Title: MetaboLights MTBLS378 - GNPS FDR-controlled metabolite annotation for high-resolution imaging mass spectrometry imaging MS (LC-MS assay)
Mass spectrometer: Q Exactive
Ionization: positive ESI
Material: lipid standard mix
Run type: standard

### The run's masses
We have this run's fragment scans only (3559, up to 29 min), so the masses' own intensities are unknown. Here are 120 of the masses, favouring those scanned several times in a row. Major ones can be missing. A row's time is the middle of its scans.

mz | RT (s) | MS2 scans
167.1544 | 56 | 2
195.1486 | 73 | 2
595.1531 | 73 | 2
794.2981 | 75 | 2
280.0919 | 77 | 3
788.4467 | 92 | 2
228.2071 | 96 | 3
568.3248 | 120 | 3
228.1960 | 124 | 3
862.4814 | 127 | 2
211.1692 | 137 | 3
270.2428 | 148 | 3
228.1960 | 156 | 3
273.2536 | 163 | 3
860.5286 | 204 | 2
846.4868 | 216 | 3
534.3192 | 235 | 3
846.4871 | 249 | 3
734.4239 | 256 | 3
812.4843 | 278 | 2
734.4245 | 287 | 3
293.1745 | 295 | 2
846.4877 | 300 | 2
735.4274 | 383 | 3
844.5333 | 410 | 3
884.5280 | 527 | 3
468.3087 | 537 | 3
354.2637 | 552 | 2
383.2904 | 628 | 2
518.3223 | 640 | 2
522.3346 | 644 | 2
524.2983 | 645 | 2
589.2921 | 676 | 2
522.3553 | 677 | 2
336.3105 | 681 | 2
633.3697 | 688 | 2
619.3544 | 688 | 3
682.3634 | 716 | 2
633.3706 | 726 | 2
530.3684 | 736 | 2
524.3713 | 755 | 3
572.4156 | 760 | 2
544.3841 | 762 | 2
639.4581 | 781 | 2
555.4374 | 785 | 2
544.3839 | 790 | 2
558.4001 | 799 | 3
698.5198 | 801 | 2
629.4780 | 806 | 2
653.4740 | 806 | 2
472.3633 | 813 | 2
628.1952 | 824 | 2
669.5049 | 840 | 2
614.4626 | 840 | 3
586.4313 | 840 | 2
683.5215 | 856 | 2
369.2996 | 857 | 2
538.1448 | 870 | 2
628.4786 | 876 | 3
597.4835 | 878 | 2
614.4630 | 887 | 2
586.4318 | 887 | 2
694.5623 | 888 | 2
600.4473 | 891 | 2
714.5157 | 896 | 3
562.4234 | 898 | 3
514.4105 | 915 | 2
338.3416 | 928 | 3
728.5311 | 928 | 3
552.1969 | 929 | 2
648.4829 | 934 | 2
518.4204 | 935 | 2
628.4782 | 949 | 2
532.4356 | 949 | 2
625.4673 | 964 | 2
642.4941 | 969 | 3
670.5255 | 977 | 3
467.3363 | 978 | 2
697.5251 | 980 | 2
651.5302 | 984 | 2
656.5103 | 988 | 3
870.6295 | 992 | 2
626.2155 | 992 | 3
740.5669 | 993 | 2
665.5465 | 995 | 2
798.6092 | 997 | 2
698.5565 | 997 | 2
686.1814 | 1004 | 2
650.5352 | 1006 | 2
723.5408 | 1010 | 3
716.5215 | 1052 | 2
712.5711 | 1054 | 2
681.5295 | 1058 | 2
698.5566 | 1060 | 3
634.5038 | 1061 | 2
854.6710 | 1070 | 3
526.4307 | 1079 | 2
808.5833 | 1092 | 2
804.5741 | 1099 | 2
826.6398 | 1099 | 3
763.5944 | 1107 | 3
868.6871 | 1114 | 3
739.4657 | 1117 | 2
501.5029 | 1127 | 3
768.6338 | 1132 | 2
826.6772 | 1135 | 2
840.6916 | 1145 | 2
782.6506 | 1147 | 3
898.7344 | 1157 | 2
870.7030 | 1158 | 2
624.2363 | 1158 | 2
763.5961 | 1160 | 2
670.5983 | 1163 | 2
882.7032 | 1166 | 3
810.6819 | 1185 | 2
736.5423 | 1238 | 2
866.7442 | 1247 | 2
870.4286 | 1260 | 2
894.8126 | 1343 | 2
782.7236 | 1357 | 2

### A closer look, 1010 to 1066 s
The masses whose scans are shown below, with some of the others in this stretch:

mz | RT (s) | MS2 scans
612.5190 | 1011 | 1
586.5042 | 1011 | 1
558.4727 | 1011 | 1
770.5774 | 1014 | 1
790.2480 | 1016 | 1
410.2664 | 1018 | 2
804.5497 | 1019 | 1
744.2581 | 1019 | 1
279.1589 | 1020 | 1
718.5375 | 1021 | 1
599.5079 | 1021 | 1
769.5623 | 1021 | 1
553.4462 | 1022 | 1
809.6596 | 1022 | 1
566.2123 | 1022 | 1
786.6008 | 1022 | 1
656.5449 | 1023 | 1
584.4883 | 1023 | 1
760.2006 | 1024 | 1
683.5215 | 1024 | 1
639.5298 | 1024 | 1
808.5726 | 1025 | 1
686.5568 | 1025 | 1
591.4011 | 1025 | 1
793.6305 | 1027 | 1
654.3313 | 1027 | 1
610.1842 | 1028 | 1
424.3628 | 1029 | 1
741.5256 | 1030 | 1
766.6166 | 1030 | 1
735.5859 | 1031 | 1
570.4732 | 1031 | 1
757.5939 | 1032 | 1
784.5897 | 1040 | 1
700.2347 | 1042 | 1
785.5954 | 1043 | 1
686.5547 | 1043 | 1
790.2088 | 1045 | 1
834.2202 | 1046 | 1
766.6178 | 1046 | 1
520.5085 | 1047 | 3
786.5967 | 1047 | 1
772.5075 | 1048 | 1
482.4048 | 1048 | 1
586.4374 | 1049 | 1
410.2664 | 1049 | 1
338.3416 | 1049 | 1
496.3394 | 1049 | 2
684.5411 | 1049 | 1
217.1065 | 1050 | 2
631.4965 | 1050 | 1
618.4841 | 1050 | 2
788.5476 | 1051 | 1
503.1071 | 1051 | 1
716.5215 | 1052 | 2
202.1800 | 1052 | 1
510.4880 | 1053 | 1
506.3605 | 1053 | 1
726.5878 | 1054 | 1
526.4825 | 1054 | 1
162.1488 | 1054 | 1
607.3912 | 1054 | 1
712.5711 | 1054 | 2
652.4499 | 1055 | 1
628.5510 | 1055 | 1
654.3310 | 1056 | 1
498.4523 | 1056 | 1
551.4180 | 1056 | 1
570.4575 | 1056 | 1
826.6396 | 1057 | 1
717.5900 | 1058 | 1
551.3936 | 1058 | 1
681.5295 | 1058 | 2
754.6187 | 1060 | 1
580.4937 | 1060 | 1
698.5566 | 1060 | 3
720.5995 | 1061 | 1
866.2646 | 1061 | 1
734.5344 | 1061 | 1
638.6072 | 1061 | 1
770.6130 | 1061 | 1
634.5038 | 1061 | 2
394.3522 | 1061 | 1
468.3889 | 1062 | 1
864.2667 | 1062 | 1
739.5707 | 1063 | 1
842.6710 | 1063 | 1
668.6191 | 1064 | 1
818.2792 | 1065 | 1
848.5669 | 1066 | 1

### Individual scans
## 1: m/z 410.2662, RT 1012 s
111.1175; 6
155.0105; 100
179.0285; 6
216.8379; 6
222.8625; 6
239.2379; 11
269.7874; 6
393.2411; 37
Neutral losses: NH3 to 393.2411. Tentative formulas, best first: C19H41NO6P+ 0.77; C24H37NNaO3+ 0.16. If C19H41NO6P+: assigned product ions: 393.2411 C19H38O6P+, 239.2379 C16H31O+, 155.0105 C3H8O5P+, 111.1175 C8H15+. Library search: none.

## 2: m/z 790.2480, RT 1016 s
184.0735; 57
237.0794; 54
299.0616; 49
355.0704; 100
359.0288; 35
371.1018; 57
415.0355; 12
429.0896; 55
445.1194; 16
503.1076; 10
Likely siloxane background ion. Estimated probability 0.95.

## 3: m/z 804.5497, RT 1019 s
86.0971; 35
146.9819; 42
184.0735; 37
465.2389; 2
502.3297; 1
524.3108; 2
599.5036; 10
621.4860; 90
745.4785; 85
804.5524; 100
Likely formula C44H80NO8P ([M+Na]+, ion C44H80NNaO8P+). Estimated probability 0.72. Class: Glycerophospholipids.
Peak assignments:
86.0971 C5H12N+
146.9819 C2H5NaO4P+
745.4785 C41H71NaO8P+
804.5524 C44H80NNaO8P+ precursor

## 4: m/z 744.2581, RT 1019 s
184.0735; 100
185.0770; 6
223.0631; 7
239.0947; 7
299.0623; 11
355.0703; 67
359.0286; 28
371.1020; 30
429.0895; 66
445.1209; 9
Likely siloxane background ion. This scan alone may not settle the call. Estimated probability 0.93.

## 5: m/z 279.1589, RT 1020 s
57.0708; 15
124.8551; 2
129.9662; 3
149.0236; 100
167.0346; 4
Likely formula C16H22O4 ([M+H]+, ion C16H23O4+). Estimated probability 0.99. Class: Benzene and substituted derivatives.
Chance of each structure for C16H22O4 [M+H]+:
Diisobutyl phthalate, CC(C)COC(=O)c1ccccc1C(=O)OCC(C)C (0.28)
Dibutyl phthalate, CCCCOC(=O)c1ccccc1C(=O)OCCCC (0.16)
MEHP, CCCCC(CC)COC(=O)c1ccccc1C(=O)O (0.03)
something else (0.53)
Peak assignments:
57.0708 C4H9+
149.0236 C8H5O3+

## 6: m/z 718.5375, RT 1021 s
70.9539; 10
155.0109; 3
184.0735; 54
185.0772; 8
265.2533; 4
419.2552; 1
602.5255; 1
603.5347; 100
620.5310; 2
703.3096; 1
PC 31:1, C39H76NO8P, [M+H]+; phosphatidylcholine by its class-specific fragments.
Peak assignments:
265.2533 C18H33O+

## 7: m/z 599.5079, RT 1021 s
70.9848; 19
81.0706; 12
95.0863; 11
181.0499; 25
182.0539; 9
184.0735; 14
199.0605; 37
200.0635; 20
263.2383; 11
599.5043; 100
Low-mass fragments fit 95.0863 C7H11+, 81.0706 C6H9+. No confident formula. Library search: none.

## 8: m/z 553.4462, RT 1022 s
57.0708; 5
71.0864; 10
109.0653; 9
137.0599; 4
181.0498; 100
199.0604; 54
Ion formula C33H61O6+; adduct and structure open. Estimated probability 0.96.
Peak assignments:
57.0708 C4H9+
71.0864 C5H11+
109.0653 C7H9O+
137.0599 C8H9O2+
181.0498 C9H9O4+
199.0604 C9H11O5+

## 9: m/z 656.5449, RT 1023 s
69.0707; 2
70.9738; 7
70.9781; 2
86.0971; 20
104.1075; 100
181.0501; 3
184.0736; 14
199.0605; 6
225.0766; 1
Tentative formulas, best first: C38H74NO7+ 0.66. Top candidate: [M+H]+ of C38H73NO7. If C38H74NO7+: fragment formulas: 199.0605 C9H11O5+, 104.1075 C5H14NO+, 86.0971 C5H12N+. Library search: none.

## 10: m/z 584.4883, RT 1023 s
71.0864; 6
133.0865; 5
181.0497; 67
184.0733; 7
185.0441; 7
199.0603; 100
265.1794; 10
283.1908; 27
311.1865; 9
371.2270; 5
Ion formula probably C34H66NO6+. This spectrum alone may not be enough to confirm it. Estimated probability 0.67.
Peak assignments:
71.0864 C5H11+
181.0497 C9H9O4+
185.0441 C8H9O5+
199.0603 C9H11O5+
283.1908 C16H27O4+
311.1865 C17H27O5+

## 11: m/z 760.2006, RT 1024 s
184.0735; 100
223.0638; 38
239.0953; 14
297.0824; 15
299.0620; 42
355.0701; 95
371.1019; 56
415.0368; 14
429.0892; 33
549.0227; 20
Likely siloxane background ion. This scan alone may not settle the call. Estimated probability 0.93.

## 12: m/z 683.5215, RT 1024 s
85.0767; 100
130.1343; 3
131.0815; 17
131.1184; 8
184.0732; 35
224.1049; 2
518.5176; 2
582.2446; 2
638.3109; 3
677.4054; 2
Low-mass fragments fit 131.1184 C6H15N2O+, 131.0815 C5H11N2O2+, 85.0767 C4H9N2+. No confident formula. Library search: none.

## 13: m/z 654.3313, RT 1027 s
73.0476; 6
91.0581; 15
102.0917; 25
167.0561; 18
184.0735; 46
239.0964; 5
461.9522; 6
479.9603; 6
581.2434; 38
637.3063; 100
Ion formula probably C33H54NO8P2+. This scan alone may not settle the call. Estimated probability 0.79.
Peak assignments:
239.0964 C9H21O3P2+
581.2434 C29H43O8P2+
637.3063 C33H51O8P2+

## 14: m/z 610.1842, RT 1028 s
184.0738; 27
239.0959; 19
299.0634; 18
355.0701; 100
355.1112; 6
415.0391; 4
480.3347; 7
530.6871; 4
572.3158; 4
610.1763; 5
Likely siloxane background ion. Estimated probability 0.95.

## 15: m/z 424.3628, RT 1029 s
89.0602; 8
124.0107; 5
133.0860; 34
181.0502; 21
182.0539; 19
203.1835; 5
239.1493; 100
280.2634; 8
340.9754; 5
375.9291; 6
[M+NH4]+ of C22H46O6; probably Laureth-5, CCCCCCCCCCCCOCCOCCOCCOCCOCCO or a near isomer. Estimated probability 0.72. Class: Organooxygen compounds.
Chance of each structure for C22H46O6 [M+NH4]+:
Laureth-5, CCCCCCCCCCCCOCCOCCOCCOCCOCCO (0.16)
CCCCCCCCCCC(C)OCCOCCOCCOCCOCCO (0.16)
something else (0.68)
Peak assignments:
239.1493 C10H23O6+

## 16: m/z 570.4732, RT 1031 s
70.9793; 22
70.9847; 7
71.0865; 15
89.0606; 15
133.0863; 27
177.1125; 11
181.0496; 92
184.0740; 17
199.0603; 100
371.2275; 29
Likely formula C33H60O6 ([M+NH4]+, ion C33H64NO6+). This scan alone may not settle the call. Estimated probability 0.77.
Chance of each structure for C33H60O6 [M+NH4]+:
tris(2-ethylhexyl) cyclohexane-1,2,4-tricarboxylate, CCCCC(CC)COC(=O)C1CCC(C(=O)OCC(CC)CCCC)C(C(=O)OCC(CC)CCCC)C1 (0.13)
tris(2-ethylhexyl) cyclohexane-1,2,3-tricarboxylate, CCCCC(CC)COC(=O)C1CCCC(C(=O)OCC(CC)CCCC)C1C(=O)OCC(CC)CCCC (0.03)
tris(2-ethylhexyl) cyclohexane-1,3,5-tricarboxylate, CCCCC(CC)COC(=O)C1CC(C(=O)OCC(CC)CCCC)CC(C(=O)OCC(CC)CCCC)C1 (0.03)
tris(6-methylheptyl) cyclohexane-1,2,4-tricarboxylate, CC(C)CCCCCOC(=O)C1CCC(C(=O)OCCCCCC(C)C)C(C(=O)OCCCCCC(C)C)C1 (0.03)
trioctyl cyclohexane-1,2,4-tricarboxylate, CCCCCCCCOC(=O)C1CCC(C(=O)OCCCCCCCC)C(C(=O)OCCCCCCCC)C1 (0.03)
something else (0.75)
Peak assignments:
71.0865 C5H11+
181.0496 C9H9O4+
199.0603 C9H11O5+

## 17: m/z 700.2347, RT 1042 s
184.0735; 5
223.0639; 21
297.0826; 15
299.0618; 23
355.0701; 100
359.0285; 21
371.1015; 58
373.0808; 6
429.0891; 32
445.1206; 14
Likely siloxane background ion. Estimated probability 0.95.

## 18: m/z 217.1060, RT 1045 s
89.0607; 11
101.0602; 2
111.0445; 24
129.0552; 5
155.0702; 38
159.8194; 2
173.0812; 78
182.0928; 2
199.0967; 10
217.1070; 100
Tentatively Lactone G (AA-DEG), O=C1CCCCC(=O)OCCOCCO1 or a related isomer (C10H16O5, [M+H]+). Estimated probability 0.64.
Chance of each structure:
Lactone G (AA-DEG), O=C1CCCCC(=O)OCCOCCO1 as [M+H]+ (0.32)
bis(2-hydroxyethyl) hexanedioate, O=C(CCCCC(=O)OCCO)OCCO as [M+H-H2O]+ (0.07)
6-[2-(2-hydroxyethoxy)ethoxy]-6-oxohexanoic acid, O=C(O)CCCCC(=O)OCCOCCO as [M+H-H2O]+ (0.06)
something else (0.55)
Peak assignments:
89.0607 C4H9O2+
111.0445 C6H7O2+
129.0552 C6H9O3+
155.0702 C8H11O3+
173.0812 C8H13O4+
199.0967 C10H15O4+
217.1070 C10H17O5+ precursor

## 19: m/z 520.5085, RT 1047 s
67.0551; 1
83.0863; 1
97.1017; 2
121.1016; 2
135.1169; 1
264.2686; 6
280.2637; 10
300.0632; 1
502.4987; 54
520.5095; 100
Ion formula C34H66NO2+; adduct and structure open. Estimated probability 0.97.
Peak assignments:
264.2686 C18H34N+
280.2637 C18H34NO+
502.4987 C34H64NO+
520.5095 C34H66NO2+ precursor

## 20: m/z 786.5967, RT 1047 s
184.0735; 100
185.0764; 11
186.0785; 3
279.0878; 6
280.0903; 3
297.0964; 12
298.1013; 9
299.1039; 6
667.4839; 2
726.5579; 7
Ion formula C44H85NO8P+; adduct and structure open. Estimated probability 0.99. Class: Glycerophospholipids.
Peak assignments:
299.1039 C14H20O5P+

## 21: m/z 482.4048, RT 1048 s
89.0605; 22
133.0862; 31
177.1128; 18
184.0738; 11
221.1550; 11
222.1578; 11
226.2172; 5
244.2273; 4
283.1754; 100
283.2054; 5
Likely formula C25H52O7 ([M+NH4]+, ion C25H56NO7+). Estimated probability 0.94. Class: Organooxygen compounds.
Chance of each structure for C25H52O7 [M+NH4]+:
CCCCCCCCCCCCCOCCOCCOCCOCCOCCOCCO (0.50)
something else (0.50)
Peak assignments:
221.1550 C14H21O2+
226.2172 C14H28NO+
283.1754 C12H27O7+

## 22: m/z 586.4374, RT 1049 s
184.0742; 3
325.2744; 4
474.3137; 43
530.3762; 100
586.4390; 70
Ion formula probably C38H56N3O2+. Estimated probability 0.59.
Chance of each structure for C38H55N3O2 [M+H]+:
CCC(C)N(c1ccc(C(c2ccc(N(C(C)CC)C(C)CC)cc2)c2ccc(N(C)C)cc2C(=O)O)cc1)C(C)CC (0.12)
something else (0.88)
Peak assignments:
474.3137 C30H40N3O2+
530.3762 C34H48N3O2+
586.4390 C38H56N3O2+ precursor

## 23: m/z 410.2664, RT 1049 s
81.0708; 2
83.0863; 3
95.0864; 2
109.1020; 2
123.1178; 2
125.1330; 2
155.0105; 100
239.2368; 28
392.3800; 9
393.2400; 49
Neutral losses: NH3 to 393.2400. Tentative formulas, best first: C19H41NO6P+ 0.72; C24H37NNaO3+ 0.21. If C19H41NO6P+: fragment formulas: 393.2400 C19H38O6P+, 239.2368 C16H31O+, 155.0105 C3H8O5P+. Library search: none.

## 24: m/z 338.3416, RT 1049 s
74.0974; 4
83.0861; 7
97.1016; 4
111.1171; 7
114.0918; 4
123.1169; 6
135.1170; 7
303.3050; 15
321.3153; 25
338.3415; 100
Likely formula C22H43NO ([M+H]+, ion C22H44NO+). Estimated probability 0.95. Class: Fatty Acyls.
Peak assignments:
74.0974 C4H12N+
83.0861 C6H11+
97.1016 C7H13+
111.1171 C8H15+
114.0918 C6H12NO+
123.1169 C9H15+
135.1170 C10H15+
303.3050 C22H39+
321.3153 C22H41O+
338.3415 C22H44NO+ precursor

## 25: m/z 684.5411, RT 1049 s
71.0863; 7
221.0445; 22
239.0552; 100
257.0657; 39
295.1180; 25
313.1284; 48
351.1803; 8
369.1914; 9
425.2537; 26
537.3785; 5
Ion formula probably C39H74NO8+. Estimated probability 0.65.
Peak assignments:
71.0863 C5H11+
221.0445 C11H9O5+
239.0552 C11H11O6+
257.0657 C11H13O7+
295.1180 C15H19O6+
313.1284 C15H21O7+
351.1803 C19H27O6+
369.1914 C19H29O7+

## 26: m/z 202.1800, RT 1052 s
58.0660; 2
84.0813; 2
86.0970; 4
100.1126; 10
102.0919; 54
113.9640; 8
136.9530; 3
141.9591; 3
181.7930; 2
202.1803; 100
Ion formula C11H24NO2+; adduct and structure open. Estimated probability 0.99.
Chance of each structure:
Cyclohexyl isovalerate, CC(C)CC(=O)OC1CCCCC1 as [M+NH4]+ (0.18)
4-Hydroxy-1-(2-hydroxyethyl)-2,2,6,6-tetramethylpiperidine, CC1(C)CC(O)CC(C)(C)N1CCO as [M+H]+ (0.04)
2-Hexenyl 2-methylbutyrate, CCCC=CCOC(=O)C(C)CC as [M+NH4]+ (0.03)
something else (0.75)
Peak assignments:
84.0813 C5H10N+
86.0970 C5H12N+
100.1126 C6H14N+
102.0919 C5H12NO+
202.1803 C11H24NO2+ precursor

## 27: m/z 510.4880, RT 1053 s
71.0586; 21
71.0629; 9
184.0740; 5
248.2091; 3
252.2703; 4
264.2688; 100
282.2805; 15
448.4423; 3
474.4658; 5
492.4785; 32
The fragments point to ceramide: Cer 18:1;O2/14:0, C32H63NO3, [M+H]+.
Peak assignments:
264.2688 C18H34N+
282.2805 C18H36NO+
492.4785 C32H62NO2+

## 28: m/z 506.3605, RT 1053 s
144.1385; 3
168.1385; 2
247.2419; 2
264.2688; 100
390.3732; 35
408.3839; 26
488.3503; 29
Probably CerP 26:1;O2, C26H52NO6P, as [M+H]+. Estimated probability 0.80.
Peak assignments:
264.2688 C18H34N+
408.3839 C26H50NO2+
488.3503 C26H51NO5P+

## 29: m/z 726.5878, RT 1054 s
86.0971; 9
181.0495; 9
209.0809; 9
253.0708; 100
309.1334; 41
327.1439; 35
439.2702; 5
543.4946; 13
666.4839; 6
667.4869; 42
Ion formula probably C42H80NO8+. This scan alone may not settle the call. Estimated probability 0.80.
Peak assignments:
86.0971 C5H12N+
181.0495 C9H9O4+
209.0809 C11H13O4+
253.0708 C12H13O6+
309.1334 C16H21O6+
327.1439 C16H23O7+

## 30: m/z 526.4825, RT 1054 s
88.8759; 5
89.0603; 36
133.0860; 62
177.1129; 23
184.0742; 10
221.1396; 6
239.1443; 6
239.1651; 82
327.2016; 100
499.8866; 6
Low-mass fragments fit 133.0860 C6H13O3+, 89.0603 C4H9O2+. Often a marker: 133.0860 (polyethylene glycol unit), 89.0603 (polyethylene glycol unit); isomers are possible. No confident formula. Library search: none.

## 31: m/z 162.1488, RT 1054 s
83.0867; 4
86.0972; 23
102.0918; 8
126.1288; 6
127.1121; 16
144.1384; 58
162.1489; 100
Ion formula C8H20NO2+; adduct and structure open. Estimated probability 0.99.
Peak assignments:
83.0867 C6H11+
86.0972 C5H12N+
102.0918 C5H12NO+
126.1288 C8H16N+
127.1121 C8H15O+
144.1384 C8H18NO+
162.1489 C8H20NO2+ precursor

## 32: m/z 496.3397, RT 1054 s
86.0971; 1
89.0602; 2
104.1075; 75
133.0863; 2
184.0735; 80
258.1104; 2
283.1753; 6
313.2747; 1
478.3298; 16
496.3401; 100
Level 3: LPC 16:0 | C24H50NO7P | [M+H]+. The spectrum gives chain length, not branching or attachment site.
Peak assignments:
104.1075 C5H14NO+
478.3298 C24H49NO6P+
496.3401 C24H51NO7P+ precursor

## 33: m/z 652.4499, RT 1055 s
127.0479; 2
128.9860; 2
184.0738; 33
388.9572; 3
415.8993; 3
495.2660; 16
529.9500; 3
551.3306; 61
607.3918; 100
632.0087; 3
Ion formula probably C38H64NNaO4P+. This scan alone may not settle the call. Estimated probability 0.80.
Peak assignments:
495.2660 C28H41NaO4P+
607.3918 C36H57NaO4P+

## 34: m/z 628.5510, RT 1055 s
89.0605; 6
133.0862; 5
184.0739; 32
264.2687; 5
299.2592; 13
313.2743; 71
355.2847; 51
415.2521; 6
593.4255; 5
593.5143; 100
Level 4: C37H70O6 | [M+NH4]+.
Peak assignments:
264.2687 C18H34N+
299.2592 C18H35O3+
313.2743 C19H37O3+
355.2847 C21H39O4+
593.5143 C37H69O5+

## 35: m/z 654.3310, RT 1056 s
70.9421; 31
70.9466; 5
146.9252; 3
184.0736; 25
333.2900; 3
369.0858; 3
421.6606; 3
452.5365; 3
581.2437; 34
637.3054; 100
Ion formula probably C33H54NO8P2+. This scan alone may not settle the call. Estimated probability 0.79.
Peak assignments:
581.2437 C29H43O8P2+
637.3054 C33H51O8P2+

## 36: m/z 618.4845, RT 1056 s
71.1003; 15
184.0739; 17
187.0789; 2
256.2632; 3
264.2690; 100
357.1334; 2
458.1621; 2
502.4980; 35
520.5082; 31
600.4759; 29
Probably CerP 34:1;O2, C34H68NO6P, as [M+H]+. Estimated probability 0.78.
Peak assignments:
264.2690 C18H34N+
520.5082 C34H66NO2+
600.4759 C34H67NO5P+

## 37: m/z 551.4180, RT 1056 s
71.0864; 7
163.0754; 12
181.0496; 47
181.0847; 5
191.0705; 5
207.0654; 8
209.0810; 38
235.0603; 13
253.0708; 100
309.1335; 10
Tentative formulas, best first: C28H60N2O6P+ 0.75. Top candidate: [M+H]+ of C28H59N2O6P. If C28H60N2O6P+: assigned ions: 191.0705 C11H11O3+, 163.0754 C10H11O2+, 71.0864 C5H11+. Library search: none.

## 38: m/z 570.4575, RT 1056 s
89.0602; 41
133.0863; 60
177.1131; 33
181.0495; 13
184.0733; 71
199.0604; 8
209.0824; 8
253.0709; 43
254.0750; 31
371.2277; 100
Low-mass fragments fit 133.0863 C6H13O3+, 89.0602 C4H9O2+. Often a marker: 133.0863 (polyethylene glycol unit), 89.0602 (polyethylene glycol unit); isomers are possible. No confident formula. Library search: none.

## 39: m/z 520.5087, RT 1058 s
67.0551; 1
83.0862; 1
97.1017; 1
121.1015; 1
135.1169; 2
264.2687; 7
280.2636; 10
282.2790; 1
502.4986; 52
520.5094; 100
Ion formula C34H66NO2+; adduct and structure open. Estimated probability 1.00. Class: Sphingolipids.
Peak assignments:
264.2687 C18H34N+
280.2636 C18H34NO+
502.4986 C34H64NO+
520.5094 C34H66NO2+ precursor

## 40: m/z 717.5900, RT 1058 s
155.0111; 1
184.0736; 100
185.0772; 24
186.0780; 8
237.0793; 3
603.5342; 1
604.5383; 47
Lipid: SM 35:1;O2 (C40H81N2O6P, [M+H]+).

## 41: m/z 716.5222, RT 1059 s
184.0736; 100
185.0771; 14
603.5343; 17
Likely formula C39H74NO8P ([M+H]+, ion C39H75NO8P+). Estimated probability 0.90. Class: Glycerophospholipids.

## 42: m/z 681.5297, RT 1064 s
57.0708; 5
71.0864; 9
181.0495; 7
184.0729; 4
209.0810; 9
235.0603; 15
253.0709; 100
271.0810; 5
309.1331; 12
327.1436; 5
Ion formula probably C40H73O8+. This ion alone may not settle the call. Estimated probability 0.83.
Peak assignments:
57.0708 C4H9+
71.0864 C5H11+
181.0495 C9H9O4+
209.0810 C11H13O4+
235.0603 C12H11O5+
253.0709 C12H13O6+
271.0810 C12H15O7+
309.1331 C16H21O6+
327.1436 C16H23O7+

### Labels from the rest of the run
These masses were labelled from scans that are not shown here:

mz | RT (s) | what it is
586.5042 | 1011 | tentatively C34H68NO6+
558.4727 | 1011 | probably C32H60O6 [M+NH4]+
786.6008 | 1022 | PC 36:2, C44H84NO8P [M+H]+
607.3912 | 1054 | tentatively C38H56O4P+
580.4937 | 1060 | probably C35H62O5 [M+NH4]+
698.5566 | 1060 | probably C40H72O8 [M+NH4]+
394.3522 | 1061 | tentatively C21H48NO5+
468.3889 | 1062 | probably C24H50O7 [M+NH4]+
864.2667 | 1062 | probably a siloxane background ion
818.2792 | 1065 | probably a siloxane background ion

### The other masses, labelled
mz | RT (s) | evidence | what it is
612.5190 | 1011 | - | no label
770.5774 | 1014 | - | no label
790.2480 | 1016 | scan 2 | probably a siloxane background ion
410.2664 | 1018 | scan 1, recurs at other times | no label (perhaps background, or a peak's tail)
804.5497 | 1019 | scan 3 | probably C44H80NO8P [M+Na]+
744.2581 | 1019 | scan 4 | probably a siloxane background ion
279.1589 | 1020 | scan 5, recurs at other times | probably C16H22O4 [M+H]+ (perhaps background, or a peak's tail)
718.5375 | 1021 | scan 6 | PC 31:1, C39H76NO8P [M+H]+
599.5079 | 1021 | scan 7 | no label
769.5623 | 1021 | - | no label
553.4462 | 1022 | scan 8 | C33H61O6+
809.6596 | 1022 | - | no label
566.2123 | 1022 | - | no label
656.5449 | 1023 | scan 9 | no label
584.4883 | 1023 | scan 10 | tentatively C34H66NO6+
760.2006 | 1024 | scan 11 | probably a siloxane background ion
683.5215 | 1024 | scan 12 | no label
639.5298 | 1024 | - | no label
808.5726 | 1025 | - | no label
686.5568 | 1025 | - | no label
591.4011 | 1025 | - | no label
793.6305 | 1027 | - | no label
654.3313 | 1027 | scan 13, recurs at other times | tentatively C33H54NO8P2+ (perhaps background, or a peak's tail)
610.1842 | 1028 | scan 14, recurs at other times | probably a siloxane background ion (perhaps background, or a peak's tail)
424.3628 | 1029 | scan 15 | likely Laureth-5 or an isomer, C22H46O6 [M+NH4]+, usually a lab contaminant
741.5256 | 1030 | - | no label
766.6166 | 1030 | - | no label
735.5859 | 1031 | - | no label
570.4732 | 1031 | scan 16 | probably C33H60O6 [M+NH4]+
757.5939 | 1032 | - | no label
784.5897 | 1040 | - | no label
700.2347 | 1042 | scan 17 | probably a siloxane background ion
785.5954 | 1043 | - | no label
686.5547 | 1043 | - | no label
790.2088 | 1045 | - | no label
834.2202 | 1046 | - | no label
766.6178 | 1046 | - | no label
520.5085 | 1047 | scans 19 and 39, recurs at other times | C34H66NO2+ (perhaps background, or a peak's tail)
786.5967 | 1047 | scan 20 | C44H85NO8P+
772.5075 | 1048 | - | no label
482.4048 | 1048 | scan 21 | probably C25H52O7 [M+NH4]+
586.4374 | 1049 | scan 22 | tentatively C38H56N3O2+
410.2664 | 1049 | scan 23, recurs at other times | no label (perhaps background, or a peak's tail)
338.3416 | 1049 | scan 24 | probably C22H43NO [M+H]+
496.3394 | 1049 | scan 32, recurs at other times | LPC 16:0, C24H50NO7P [M+H]+ (perhaps background, or a peak's tail)
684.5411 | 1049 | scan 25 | tentatively C39H74NO8+
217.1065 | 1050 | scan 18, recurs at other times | tentatively Lactone G (AA-DEG) or an isomer, C10H16O5 [M+H]+, usually a lab contaminant (perhaps background, or a peak's tail)
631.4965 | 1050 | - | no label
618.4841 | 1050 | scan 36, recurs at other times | likely CerP 34:1;O2, C34H68NO6P [M+H]+ (perhaps background, or a peak's tail)
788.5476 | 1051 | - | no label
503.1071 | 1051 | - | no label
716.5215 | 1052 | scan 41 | probably C39H74NO8P [M+H]+
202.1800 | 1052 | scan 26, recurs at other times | C11H24NO2+ (perhaps background, or a peak's tail)
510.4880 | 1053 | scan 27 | Cer 18:1;O2/14:0, C32H63NO3 [M+H]+
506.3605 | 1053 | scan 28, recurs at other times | likely CerP 26:1;O2, C26H52NO6P [M+H]+, often an added standard (perhaps background, or a peak's tail)
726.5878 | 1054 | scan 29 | tentatively C42H80NO8+
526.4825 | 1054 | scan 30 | no label
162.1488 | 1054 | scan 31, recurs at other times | C8H20NO2+ (perhaps background, or a peak's tail)
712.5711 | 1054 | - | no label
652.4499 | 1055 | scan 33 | tentatively C38H64NNaO4P+
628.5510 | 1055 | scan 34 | probably C37H70O6 [M+NH4]+
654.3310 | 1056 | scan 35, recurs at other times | tentatively C33H54NO8P2+ (perhaps background, or a peak's tail)
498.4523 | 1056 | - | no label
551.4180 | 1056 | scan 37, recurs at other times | no label (perhaps background, or a peak's tail)
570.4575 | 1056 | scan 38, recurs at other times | no label (perhaps background, or a peak's tail)
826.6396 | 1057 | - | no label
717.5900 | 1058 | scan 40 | SM 35:1;O2, C40H81N2O6P [M+H]+
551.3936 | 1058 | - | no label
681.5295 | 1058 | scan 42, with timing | probably [M+H]+ of the molecule that gives 698.5566 (C40H72O8)
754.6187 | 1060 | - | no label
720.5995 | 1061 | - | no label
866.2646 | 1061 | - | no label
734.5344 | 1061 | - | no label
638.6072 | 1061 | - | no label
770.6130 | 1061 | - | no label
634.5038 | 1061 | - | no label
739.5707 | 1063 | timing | probably [M+Na]+ of the molecule that gives 717.5900 (SM 35:1;O2)
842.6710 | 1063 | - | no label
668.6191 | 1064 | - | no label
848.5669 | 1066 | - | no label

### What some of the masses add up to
- At 1058 s, 2 masses probably come from one molecule, SM 35:1;O2 (C40H81N2O6P): 717.5900 [M+H]+ and 739.5707 [M+Na]+.
- At 1060 s, 2 masses probably come from one molecule, C40H72O8: 698.5566 [M+NH4]+ and 681.5295 [M+H]+.